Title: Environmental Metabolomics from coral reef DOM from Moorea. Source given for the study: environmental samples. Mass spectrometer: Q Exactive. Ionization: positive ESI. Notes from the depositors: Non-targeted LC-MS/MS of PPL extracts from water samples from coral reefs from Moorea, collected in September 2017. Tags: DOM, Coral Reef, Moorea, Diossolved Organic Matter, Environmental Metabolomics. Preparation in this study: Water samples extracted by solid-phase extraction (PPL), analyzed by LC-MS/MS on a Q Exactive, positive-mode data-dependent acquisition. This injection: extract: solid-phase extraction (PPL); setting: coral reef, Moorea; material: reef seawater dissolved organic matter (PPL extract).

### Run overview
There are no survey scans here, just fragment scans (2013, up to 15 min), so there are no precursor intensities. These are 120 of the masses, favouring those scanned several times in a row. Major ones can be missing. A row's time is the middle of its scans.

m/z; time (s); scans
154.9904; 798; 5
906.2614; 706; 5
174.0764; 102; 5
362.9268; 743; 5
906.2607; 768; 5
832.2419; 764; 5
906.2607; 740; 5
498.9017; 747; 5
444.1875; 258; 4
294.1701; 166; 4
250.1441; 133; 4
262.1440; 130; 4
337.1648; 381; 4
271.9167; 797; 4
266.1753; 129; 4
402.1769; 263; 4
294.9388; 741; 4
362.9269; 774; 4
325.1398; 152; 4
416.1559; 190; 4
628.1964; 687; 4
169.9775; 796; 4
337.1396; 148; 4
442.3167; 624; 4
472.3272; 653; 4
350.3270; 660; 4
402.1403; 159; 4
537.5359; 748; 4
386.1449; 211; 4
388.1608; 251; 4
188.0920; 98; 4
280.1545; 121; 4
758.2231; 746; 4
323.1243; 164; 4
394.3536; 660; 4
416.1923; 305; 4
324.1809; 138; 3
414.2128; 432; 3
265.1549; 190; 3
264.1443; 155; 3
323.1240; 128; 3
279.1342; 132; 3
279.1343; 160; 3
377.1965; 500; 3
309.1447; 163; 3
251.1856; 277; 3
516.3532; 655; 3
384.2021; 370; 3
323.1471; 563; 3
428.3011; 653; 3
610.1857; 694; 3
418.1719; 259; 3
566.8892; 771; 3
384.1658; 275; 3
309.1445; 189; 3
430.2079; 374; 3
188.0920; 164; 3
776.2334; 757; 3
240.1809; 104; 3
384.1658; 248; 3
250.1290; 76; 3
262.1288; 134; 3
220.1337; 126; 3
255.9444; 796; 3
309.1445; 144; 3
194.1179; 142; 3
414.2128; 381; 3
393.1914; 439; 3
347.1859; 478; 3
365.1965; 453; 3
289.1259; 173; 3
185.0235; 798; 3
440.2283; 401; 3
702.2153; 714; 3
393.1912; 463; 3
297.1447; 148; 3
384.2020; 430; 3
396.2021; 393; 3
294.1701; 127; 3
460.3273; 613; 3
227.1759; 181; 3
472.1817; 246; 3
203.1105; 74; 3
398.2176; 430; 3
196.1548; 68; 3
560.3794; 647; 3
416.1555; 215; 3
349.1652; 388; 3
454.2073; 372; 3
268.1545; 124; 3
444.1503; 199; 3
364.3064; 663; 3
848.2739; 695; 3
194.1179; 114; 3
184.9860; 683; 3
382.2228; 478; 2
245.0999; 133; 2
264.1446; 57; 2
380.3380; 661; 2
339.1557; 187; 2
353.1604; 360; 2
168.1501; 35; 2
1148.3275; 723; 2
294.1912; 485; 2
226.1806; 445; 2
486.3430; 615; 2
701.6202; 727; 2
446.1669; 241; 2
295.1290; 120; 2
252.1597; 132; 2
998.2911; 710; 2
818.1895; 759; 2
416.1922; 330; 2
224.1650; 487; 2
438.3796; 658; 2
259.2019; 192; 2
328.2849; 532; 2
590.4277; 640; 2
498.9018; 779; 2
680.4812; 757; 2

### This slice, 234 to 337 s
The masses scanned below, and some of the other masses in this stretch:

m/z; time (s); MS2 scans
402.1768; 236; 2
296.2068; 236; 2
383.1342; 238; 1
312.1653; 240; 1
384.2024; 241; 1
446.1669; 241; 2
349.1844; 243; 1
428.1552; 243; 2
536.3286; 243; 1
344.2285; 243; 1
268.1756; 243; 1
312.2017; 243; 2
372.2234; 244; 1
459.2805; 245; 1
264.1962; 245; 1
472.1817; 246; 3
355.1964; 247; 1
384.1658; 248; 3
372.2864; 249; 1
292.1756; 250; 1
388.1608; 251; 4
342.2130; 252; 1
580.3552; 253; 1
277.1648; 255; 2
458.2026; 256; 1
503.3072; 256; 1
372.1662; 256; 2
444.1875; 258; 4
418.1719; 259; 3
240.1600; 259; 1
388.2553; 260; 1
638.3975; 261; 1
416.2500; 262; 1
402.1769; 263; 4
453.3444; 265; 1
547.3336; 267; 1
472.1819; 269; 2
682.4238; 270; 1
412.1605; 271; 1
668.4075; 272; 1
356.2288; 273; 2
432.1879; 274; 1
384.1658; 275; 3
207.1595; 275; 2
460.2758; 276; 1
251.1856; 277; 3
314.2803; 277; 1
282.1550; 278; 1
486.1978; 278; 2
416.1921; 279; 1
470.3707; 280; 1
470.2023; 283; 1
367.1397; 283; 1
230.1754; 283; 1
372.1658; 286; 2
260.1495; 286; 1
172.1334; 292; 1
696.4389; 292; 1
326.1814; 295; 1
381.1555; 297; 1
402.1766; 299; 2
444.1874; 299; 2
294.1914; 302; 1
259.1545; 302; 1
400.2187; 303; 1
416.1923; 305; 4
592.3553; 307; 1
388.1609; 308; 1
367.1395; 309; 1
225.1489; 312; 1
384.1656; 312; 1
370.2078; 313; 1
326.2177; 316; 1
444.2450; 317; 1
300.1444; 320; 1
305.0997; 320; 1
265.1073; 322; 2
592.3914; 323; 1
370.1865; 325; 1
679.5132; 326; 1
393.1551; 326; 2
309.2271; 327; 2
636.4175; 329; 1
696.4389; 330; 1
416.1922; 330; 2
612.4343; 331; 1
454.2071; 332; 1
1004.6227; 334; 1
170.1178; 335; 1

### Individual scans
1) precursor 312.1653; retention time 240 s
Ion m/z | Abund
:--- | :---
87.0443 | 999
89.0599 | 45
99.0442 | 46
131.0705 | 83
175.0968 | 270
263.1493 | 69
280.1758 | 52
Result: Best ion formula, uncertain: C12H26NO8+.
Peak assignments: 87.0443 C4H7O2+; 89.0599 C4H9O2+; 99.0442 C5H7O2+; 131.0705 C6H11O3+ loss of C6H15NO5; 175.0968 C8H15O4+ loss of C4H11NO4

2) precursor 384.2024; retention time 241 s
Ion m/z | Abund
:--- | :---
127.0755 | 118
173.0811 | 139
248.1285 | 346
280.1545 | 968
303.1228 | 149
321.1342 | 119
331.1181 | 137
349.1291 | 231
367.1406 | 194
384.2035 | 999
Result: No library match. Formula candidates: C19H30NO7+ 0.42. Fragments with one fitting formula: 127.0755 C7H11O2+.

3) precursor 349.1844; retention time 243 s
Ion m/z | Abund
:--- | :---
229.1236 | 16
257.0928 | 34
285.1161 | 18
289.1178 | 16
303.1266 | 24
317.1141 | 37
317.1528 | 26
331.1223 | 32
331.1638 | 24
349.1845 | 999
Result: Best ion formula, uncertain: C14H30NaO8+. This ion alone may not settle the call.

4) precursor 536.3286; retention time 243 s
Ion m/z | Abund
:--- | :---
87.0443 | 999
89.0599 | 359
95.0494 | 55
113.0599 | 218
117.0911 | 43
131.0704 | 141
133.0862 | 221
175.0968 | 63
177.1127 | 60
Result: Likely formula C22H46O13 ([M+NH4]+, ion C22H50NO13+).
Peak assignments: 87.0443 C4H7O2+; 89.0599 C4H9O2+; 95.0494 C6H7O+; 113.0599 C6H9O2+; 117.0911 C6H13O2+; 131.0704 C6H11O3+; 133.0862 C6H13O3+; 175.0968 C8H15O4+; 177.1127 C8H17O4+

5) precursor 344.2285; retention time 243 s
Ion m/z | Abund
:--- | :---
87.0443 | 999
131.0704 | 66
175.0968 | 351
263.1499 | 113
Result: Tentatively heptaethylene glycol, OCCOCCOCCOCCOCCOCCOCCO (C14H30O8, [M+NH4]+).
Peak assignments: 87.0443 C4H7O2+; 131.0704 C6H11O3+; 175.0968 C8H15O4+; 263.1499 C12H23O6+
Candidates for C14H30O8 [M+NH4]+, with the chance of each: heptaethylene glycol, OCCOCCOCCOCCOCCOCCOCCO: 69%; none of these: 31%

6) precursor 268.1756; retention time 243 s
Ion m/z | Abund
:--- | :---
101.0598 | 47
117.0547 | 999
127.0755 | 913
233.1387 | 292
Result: Best ion formula, uncertain: C11H26NO6+. This scan alone may not settle the call.
Peak assignments: 101.0598 C5H9O2+; 117.0547 C5H9O3+; 127.0755 C7H11O2+; 233.1387 C11H21O5+ loss of H2O + NH3

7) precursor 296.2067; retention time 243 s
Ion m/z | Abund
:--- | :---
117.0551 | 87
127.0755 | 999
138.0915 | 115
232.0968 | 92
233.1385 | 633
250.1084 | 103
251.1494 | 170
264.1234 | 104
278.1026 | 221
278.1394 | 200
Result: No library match. Formula candidates: C13H30NO6+ 0.23. Neutral losses: C2H7N to 251.1494.

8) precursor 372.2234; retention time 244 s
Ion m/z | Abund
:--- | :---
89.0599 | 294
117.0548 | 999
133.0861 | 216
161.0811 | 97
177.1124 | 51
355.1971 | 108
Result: Likely COC(=O)COCCOCCOCCOCCOCCOCCO (C15H30O9, [M+NH4]+). Likely class: Carboxylic acids and derivatives.
Peak assignments: 89.0599 C4H9O2+; 117.0548 C5H9O3+; 133.0861 C6H13O3+; 161.0811 C7H13O4+; 177.1124 C8H17O4+ loss of C7H17NO5; 355.1971 C15H31O9+ loss of NH3
Candidates for C15H30O9 [M+NH4]+, with the chance of each: COC(=O)COCCOCCOCCOCCOCCOCCO: 73%; O=C(O)CCOCCOCCOCCOCCOCCOCCO: 5%; none of these: 22%

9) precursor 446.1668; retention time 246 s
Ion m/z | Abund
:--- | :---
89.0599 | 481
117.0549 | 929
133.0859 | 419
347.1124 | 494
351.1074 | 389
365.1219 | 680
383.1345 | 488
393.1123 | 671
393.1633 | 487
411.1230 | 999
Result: Composition C19H28NO11+; not identified further.
Peak assignments: 89.0599 C4H9O2+; 117.0549 C5H9O3+; 133.0859 C6H13O3+; 347.1124 C18H19O7+; 351.1074 C17H19O8+; 383.1345 C18H23O9+ loss of CH5NO2; 393.1633 C16H27NO10+•

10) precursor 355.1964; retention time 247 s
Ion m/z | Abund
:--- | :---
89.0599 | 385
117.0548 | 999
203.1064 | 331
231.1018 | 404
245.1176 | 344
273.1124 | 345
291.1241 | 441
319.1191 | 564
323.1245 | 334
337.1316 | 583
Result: Comes out with scan 8, and the two masses fit one molecule, C15H30O9, as [M+NH4]+ there and [M+H]+ here. That would make the ion C15H31O9+.

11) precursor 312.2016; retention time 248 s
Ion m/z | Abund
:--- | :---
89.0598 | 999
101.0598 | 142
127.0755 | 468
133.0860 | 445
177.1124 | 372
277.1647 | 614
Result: Likely formula C13H26O7 ([M+NH4]+, ion C13H30NO7+).
Peak assignments: 89.0598 C4H9O2+; 101.0598 C5H9O2+; 127.0755 C7H11O2+; 133.0860 C6H13O3+ loss of C7H17NO4; 177.1124 C8H17O4+ loss of C5H13NO3; 277.1647 C13H25O6+ loss of H2O + NH3

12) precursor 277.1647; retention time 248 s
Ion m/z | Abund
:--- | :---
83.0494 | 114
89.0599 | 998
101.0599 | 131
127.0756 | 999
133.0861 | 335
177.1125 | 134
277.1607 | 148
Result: Likely formula C13H24O6 ([M+H]+, ion C13H25O6+).
Peak assignments: 83.0494 C5H7O+ loss of C8H18O5; 89.0599 C4H9O2+ loss of C9H16O4; 101.0599 C5H9O2+ loss of C8H16O4; 127.0756 C7H11O2+ loss of C6H14O4; 133.0861 C6H13O3+ loss of C7H12O3; 177.1125 C8H17O4+ loss of C5H8O2

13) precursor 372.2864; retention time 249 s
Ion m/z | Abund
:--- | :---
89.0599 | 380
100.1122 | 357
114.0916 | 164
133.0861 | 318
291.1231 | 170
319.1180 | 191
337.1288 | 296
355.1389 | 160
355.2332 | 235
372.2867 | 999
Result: Likely formula C19H37N3O4 ([M+H]+, ion C19H38N3O4+).

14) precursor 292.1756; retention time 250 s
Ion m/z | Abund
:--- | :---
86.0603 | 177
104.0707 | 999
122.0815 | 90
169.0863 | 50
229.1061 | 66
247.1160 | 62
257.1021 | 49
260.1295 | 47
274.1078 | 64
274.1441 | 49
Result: Best ion formula, uncertain: C13H26NO6+.
Peak assignments: 86.0603 C4H8NO+; 104.0707 C4H10NO2+ loss of C9H16O4; 122.0815 C4H12NO3+ loss of C9H14O3

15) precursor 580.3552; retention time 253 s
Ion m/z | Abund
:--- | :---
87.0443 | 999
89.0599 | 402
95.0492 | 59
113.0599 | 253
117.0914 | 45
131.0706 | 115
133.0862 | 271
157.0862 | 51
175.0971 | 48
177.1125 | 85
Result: Best ion formula, uncertain: C24H54NO14+.
Peak assignments: 87.0443 C4H7O2+; 89.0599 C4H9O2+; 95.0492 C6H7O+; 113.0599 C6H9O2+; 117.0914 C6H13O2+; 131.0706 C6H11O3+; 133.0862 C6H13O3+; 157.0862 C8H13O3+; 175.0971 C8H15O4+; 177.1125 C8H17O4+
Candidates for C24H50O14 [M+NH4]+, with the chance of each: OCCOCCOCCOCCOCCOCCOCCOCCOCCOCCOCCOCCOO: 20%; OCCOCCOCCOCCOCCOCCOOCCOCCOCCOCCOCCOCCO: 4%; none of these: 76%

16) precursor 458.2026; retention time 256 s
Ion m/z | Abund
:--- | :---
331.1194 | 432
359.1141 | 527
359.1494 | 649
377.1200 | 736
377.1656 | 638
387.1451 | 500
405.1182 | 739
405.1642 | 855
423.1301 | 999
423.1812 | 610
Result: Composition C21H32NO10+; not identified further.

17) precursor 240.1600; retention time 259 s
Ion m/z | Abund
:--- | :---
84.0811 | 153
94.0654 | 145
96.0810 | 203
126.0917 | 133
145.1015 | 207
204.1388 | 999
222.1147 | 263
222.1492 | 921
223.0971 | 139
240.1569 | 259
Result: Composition C13H22NO3+; not identified further.
Peak assignments: 84.0811 C5H10N+ loss of C8H12O3; 94.0654 C6H8N+ loss of C7H14O3; 96.0810 C6H10N+ loss of C7H12O3; 126.0917 C7H12NO+ loss of C6H10O2; 145.1015 C11H13+; 204.1388 C13H18NO+ loss of 2 H2O; 222.1492 C13H20NO2+ loss of H2O; 240.1569 precursor

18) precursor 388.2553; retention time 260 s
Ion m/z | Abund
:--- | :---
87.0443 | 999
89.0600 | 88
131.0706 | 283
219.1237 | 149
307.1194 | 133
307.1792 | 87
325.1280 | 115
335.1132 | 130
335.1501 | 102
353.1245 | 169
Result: Tentatively Octaethylene glycol, OCCOCCOCCOCCOCCOCCOCCOCCO (C16H34O9, [M+NH4]+).
Peak assignments: 87.0443 C4H7O2+; 89.0600 C4H9O2+; 131.0706 C6H11O3+
Candidates for C16H34O9 [M+NH4]+, with the chance of each: Octaethylene glycol, OCCOCCOCCOCCOCCOCCOCCOCCO: 56%; none of these: 44%

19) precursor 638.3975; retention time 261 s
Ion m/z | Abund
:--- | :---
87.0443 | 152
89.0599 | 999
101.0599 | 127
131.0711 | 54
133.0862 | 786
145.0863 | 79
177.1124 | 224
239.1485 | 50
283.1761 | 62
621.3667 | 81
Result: Likely formula C27H56O15 ([M+NH4]+, ion C27H60NO15+).
Peak assignments: 87.0443 C4H7O2+; 89.0599 C4H9O2+; 101.0599 C5H9O2+; 131.0711 C6H11O3+; 133.0862 C6H13O3+; 145.0863 C7H13O3+; 177.1124 C8H17O4+; 239.1485 C10H23O6+; 283.1761 C12H27O7+
Candidates for C27H56O15 [M+NH4]+, with the chance of each: OCCOCCOCCOCCOCCOCCOCCOCCOCCOCCOCCOCOCCOCCO: 11%; OCCOCCOCCOCCOCCOCCOCC(O)COCCOCCOCCOCCOCCOCCO (in silico): 10%; none of these: 79%

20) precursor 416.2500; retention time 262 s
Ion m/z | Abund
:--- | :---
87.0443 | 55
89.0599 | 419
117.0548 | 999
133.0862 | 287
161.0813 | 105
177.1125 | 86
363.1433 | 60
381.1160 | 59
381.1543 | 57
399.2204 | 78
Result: [M+NH4]+ of C17H34O10; a weak lead is COC(=O)COCCOCCOCCOCCOCCOCCOCCO or something close to it.
Peak assignments: 87.0443 C4H7O2+; 89.0599 C4H9O2+; 117.0548 C5H9O3+; 133.0862 C6H13O3+; 161.0813 C7H13O4+; 177.1125 C8H17O4+
Candidates for C17H34O10 [M+NH4]+, with the chance of each: COC(=O)COCCOCCOCCOCCOCCOCCOCCO: 38%; none of these: 62%

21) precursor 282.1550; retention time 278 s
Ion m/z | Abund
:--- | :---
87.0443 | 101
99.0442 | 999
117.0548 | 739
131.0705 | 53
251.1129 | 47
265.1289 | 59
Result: Likely formula C11H20O7 ([M+NH4]+, ion C11H24NO7+).
Peak assignments: 87.0443 C4H7O2+ loss of C7H17NO5; 99.0442 C5H7O2+; 117.0548 C5H9O3+ loss of C6H15NO4; 131.0705 C6H11O3+ loss of C5H13NO4; 251.1129 C10H19O7+ loss of CH5N; 265.1289 C11H21O7+ loss of NH3

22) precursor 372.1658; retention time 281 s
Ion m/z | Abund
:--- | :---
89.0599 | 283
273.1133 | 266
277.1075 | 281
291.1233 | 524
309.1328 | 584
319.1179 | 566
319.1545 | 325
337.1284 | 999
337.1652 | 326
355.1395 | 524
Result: Likely formula C17H22O8 ([M+NH4]+, ion C17H26NO8+).
Peak assignments: 89.0599 C4H9O2+; 273.1133 C16H17O4+; 277.1075 C15H17O5+; 291.1233 C16H19O5+; 309.1328 C16H21O6+ loss of CH5NO2; 319.1179 C17H19O6+ loss of 2 H2O + NH3; 337.1284 C17H21O7+ loss of H2O + NH3; 355.1395 C17H23O8+ loss of NH3

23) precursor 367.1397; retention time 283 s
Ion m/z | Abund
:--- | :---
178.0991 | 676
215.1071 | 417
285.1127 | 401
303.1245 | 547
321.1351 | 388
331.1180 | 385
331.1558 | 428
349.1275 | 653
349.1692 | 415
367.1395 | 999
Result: Composition C18H23O8+; not identified further.
Peak assignments: 178.0991 C11H14O2+•; 215.1071 C14H15O2+ loss of C4H8O6; 285.1127 C17H17O4+; 321.1351 C17H21O6+ loss of CH2O2; 331.1180 C18H19O6+ loss of 2 H2O; 349.1275 C18H21O7+ loss of H2O; 367.1395 precursor

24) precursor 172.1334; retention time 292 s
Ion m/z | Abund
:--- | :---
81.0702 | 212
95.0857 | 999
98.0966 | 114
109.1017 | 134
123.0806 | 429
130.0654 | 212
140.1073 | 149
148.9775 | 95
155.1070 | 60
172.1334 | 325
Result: Composition C9H18NO2+; not identified further.
Peak assignments: 81.0702 C6H9+ loss of C3H9NO2; 95.0857 C7H11+ loss of C2H7NO2; 98.0966 C6H12N+ loss of C3H6O2; 109.1017 C8H13+ loss of CH5NO2; 123.0806 C8H11O+; 140.1073 C8H14NO+ loss of CH4O; 155.1070 C9H15O2+ loss of NH3; 172.1334 precursor

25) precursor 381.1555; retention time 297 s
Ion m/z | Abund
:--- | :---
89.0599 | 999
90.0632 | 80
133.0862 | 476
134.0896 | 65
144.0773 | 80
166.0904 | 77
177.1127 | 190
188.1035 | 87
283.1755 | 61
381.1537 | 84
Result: Likely formula C19H24O8 ([M+H]+, ion C19H25O8+).
Peak assignments: 89.0599 C4H9O2+; 133.0862 C6H13O3+; 177.1127 C8H17O4+; 381.1537 precursor

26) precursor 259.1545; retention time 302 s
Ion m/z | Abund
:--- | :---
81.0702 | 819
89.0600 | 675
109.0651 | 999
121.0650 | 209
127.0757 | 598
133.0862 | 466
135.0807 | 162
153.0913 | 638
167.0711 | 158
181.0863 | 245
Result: Best ion formula, uncertain: C13H23O5+.
Peak assignments: 81.0702 C6H9+ loss of C7H14O5; 89.0600 C4H9O2+ loss of C9H14O3; 109.0651 C7H9O+ loss of C6H14O4; 121.0650 C8H9O+; 127.0757 C7H11O2+ loss of C6H12O3; 133.0862 C6H13O3+ loss of C7H10O2; 135.0807 C9H11O+; 153.0913 C9H13O2+ loss of C4H10O3; 181.0863 C10H13O3+

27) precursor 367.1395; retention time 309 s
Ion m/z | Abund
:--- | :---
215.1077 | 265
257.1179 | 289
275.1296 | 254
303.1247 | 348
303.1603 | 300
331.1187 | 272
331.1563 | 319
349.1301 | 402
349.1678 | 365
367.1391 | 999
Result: Likely formula C18H22O8 ([M+H]+, ion C18H23O8+).
Peak assignments: 215.1077 C14H15O2+ loss of C4H8O6; 257.1179 C16H17O3+ loss of C2H6O5; 331.1187 C18H19O6+ loss of 2 H2O; 349.1301 C18H21O7+ loss of H2O; 367.1391 precursor

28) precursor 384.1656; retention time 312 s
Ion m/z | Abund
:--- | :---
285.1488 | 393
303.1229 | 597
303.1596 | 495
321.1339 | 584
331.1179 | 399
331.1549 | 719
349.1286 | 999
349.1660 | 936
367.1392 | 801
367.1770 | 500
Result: Comes out with scan 27, and the two masses fit one molecule, C18H22O8, as [M+H]+ there and [M+NH4]+ here. That would make the ion C18H26NO8+.
Peak assignments: 303.1229 C17H19O5+; 321.1339 C17H21O6+ loss of CH5NO2; 331.1179 C18H19O6+ loss of 2 H2O + NH3; 349.1286 C18H21O7+ loss of H2O + NH3; 367.1392 C18H23O8+ loss of NH3

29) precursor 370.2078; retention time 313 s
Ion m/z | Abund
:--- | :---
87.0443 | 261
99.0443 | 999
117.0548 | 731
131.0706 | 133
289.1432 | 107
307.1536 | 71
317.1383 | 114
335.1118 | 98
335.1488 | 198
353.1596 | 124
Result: Likely formula C15H28O9 ([M+NH4]+, ion C15H32NO9+).
Peak assignments: 87.0443 C4H7O2+; 99.0443 C5H7O2+; 117.0548 C5H9O3+; 131.0706 C6H11O3+
Candidates for C15H28O9 [M+NH4]+, with the chance of each: COC(=O)CCOCCOCCOCCOCCOCCC(=O)O: 9%; COC(=O)CCOCCOCCOCCOCCOCC(=O)OC: 4%; none of these: 87%

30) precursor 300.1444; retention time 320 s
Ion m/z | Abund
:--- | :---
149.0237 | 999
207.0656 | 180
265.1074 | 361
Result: Composition C14H22NO6+; not identified further.
Peak assignments: 149.0237 C8H5O3+; 207.0656 C11H11O4+; 265.1074 C14H17O5+ loss of H2O + NH3

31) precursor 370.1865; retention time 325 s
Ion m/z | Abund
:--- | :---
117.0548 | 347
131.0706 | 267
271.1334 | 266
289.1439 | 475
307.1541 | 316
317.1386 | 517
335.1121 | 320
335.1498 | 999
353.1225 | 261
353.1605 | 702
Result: Likely formula C18H24O7 ([M+NH4]+, ion C18H28NO7+).
Peak assignments: 117.0548 C5H9O3+; 131.0706 C6H11O3+; 271.1334 C17H19O3+; 289.1439 C17H21O4+; 307.1541 C17H23O5+ loss of CH5NO2; 317.1386 C18H21O5+ loss of 2 H2O + NH3; 335.1498 C18H23O6+ loss of H2O + NH3; 353.1605 C18H25O7+ loss of NH3

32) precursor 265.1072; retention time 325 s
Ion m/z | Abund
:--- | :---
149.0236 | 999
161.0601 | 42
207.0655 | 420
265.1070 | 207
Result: Composition C14H17O5+; not identified further.
Peak assignments: 149.0236 C8H5O3+ loss of C6H12O2; 161.0601 C10H9O2+ loss of C4H8O3; 207.0655 C11H11O4+ loss of C3H6O; 265.1070 precursor

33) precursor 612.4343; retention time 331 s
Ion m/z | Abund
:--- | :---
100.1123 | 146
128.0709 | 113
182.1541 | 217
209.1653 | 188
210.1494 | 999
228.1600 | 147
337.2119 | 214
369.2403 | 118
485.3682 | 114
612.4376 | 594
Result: Likely formula C31H57N5O7 ([M+H]+, ion C31H58N5O7+).
Peak assignments: 100.1123 C6H14N+; 128.0709 C6H10NO2+; 182.1541 C11H20NO+; 209.1653 C12H21N2O+; 210.1494 C12H20NO2+; 228.1600 C12H22NO3+; 337.2119 C18H29N2O4+; 369.2403 C19H33N2O5+; 612.4376 precursor

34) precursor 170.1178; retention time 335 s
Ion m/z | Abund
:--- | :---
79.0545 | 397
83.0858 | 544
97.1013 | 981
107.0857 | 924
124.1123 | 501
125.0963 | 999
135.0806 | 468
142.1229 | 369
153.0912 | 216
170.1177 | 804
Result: Composition C9H16NO2+; not identified further. May be an in-source fragment.
Peak assignments: 79.0545 C6H7+ loss of C3H9NO2; 83.0858 C6H11+ loss of C3H5NO2; 97.1013 C7H13+ loss of C2H3NO2; 107.0857 C8H11+ loss of CH5NO2; 124.1123 C8H14N+ loss of CH2O2; 125.0963 C8H13O+ loss of CH3NO; 135.0806 C9H11O+ loss of H2O + NH3; 142.1229 C8H16NO+ loss of CO; 153.0912 C9H13O2+ loss of NH3; 170.1177 precursor

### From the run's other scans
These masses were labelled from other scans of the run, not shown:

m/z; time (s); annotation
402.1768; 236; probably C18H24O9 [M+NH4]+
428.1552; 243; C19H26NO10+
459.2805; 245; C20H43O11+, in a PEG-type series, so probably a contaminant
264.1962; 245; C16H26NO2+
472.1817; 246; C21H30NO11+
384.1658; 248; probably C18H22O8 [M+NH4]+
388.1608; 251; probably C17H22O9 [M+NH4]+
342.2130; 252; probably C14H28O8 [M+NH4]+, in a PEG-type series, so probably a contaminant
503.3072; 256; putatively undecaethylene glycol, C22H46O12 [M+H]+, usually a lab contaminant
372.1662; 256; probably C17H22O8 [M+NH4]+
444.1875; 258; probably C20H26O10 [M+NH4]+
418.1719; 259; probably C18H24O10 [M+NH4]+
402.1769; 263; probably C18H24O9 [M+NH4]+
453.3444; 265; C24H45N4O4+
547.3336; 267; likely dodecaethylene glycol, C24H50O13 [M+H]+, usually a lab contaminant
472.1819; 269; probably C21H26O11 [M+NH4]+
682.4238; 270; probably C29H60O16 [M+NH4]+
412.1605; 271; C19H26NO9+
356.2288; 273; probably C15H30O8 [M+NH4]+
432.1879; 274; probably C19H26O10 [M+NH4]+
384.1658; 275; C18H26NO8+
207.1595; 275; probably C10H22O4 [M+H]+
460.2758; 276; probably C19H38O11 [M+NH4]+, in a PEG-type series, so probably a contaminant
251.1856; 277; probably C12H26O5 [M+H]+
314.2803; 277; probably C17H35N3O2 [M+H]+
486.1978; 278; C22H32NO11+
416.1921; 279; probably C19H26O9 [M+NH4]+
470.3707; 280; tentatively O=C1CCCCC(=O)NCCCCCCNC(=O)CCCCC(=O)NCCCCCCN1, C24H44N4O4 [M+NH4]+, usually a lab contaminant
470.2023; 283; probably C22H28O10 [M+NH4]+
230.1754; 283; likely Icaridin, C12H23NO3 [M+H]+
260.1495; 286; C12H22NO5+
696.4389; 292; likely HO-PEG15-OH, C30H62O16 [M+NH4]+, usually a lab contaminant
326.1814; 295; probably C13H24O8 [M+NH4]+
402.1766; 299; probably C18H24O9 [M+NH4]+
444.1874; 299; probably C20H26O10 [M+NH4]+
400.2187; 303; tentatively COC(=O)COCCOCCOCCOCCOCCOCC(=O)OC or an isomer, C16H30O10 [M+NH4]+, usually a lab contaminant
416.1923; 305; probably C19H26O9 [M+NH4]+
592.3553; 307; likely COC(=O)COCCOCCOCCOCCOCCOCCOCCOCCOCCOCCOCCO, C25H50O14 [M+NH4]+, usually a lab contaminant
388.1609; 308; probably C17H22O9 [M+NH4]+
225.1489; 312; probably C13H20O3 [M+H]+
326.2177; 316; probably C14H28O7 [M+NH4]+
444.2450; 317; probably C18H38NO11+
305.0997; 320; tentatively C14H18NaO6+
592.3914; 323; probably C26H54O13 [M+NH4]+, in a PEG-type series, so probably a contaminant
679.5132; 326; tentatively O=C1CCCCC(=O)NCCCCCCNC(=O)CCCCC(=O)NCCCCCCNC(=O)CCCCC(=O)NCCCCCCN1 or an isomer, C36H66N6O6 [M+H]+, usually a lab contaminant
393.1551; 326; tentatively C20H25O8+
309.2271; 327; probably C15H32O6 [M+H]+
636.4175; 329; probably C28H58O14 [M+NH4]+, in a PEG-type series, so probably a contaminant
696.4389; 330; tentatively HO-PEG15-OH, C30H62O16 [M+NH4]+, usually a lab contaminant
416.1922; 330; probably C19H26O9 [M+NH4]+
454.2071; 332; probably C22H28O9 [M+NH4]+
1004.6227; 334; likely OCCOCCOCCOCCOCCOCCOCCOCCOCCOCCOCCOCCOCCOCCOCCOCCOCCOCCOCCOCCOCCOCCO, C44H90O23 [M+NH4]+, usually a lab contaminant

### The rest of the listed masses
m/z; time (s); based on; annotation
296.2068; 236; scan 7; not assigned
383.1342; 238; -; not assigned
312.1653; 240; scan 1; tentatively C12H26NO8+
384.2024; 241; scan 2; not assigned
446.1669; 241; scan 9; C19H28NO11+
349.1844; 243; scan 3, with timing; probably [M+Na]+ of the molecule that gives 344.2285 (tentatively heptaethylene glycol), usually a lab contaminant
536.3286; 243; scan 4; probably C22H46O13 [M+NH4]+, in a PEG-type series, so probably a contaminant
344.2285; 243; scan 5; tentatively heptaethylene glycol, C14H30O8 [M+NH4]+, usually a lab contaminant
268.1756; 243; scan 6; tentatively C11H26NO6+
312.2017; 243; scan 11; probably C13H26O7 [M+NH4]+
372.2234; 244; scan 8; likely COC(=O)COCCOCCOCCOCCOCCOCCO, C15H30O9 [M+NH4]+, usually a lab contaminant
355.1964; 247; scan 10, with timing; probably [M+H]+ of the molecule that gives 372.2234 (likely COC(=O)COCCOCCOCCOCCOCCOCCO), usually a lab contaminant
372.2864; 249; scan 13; probably C19H37N3O4 [M+H]+
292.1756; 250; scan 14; tentatively C13H26NO6+
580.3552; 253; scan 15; tentatively C24H54NO14+, in a PEG-type series, so probably a contaminant
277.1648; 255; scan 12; probably C13H24O6 [M+H]+
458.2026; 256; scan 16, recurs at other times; probably C21H32NO10+ (perhaps background, or a peak's tail)
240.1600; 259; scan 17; C13H22NO3+
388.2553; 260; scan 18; tentatively Octaethylene glycol, C16H34O9 [M+NH4]+, usually a lab contaminant
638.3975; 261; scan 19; probably C27H56O15 [M+NH4]+
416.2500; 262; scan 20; tentatively COC(=O)COCCOCCOCCOCCOCCOCCOCCO or an isomer, C17H34O10 [M+NH4]+, usually a lab contaminant
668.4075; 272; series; probably an ethoxylated polymer, one of a series with steps of C2H4O
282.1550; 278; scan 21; probably C11H20O7 [M+NH4]+
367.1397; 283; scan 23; C18H23O8+
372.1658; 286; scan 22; probably C17H22O8 [M+NH4]+
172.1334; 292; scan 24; C9H18NO2+
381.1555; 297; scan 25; probably C19H24O8 [M+H]+
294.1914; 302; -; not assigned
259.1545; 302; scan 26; tentatively C13H23O5+
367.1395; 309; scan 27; probably C18H22O8 [M+H]+
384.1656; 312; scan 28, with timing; probably [M+NH4]+ of the molecule that gives 367.1395 (C18H22O8)
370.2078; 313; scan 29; probably C15H28O9 [M+NH4]+
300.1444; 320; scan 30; C14H22NO6+
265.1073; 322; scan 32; C14H17O5+
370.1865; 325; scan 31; probably C18H24O7 [M+NH4]+
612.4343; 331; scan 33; probably C31H57N5O7 [M+H]+
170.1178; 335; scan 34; C9H16NO2+

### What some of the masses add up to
- At 243 s, 2 masses probably come from one molecule, tentatively heptaethylene glycol (C14H30O8), usually a lab contaminant: 344.2285 [M+NH4]+ and 349.1844 [M+Na]+.
- At 244 s, 2 masses probably come from one molecule, likely COC(=O)COCCOCCOCCOCCOCCOCCO (C15H30O9), usually a lab contaminant: 372.2234 [M+NH4]+ and 355.1964 [M+H]+.
- At 309 s, 2 masses probably come from one molecule, C18H22O8: 367.1395 [M+H]+ and 384.1656 [M+NH4]+.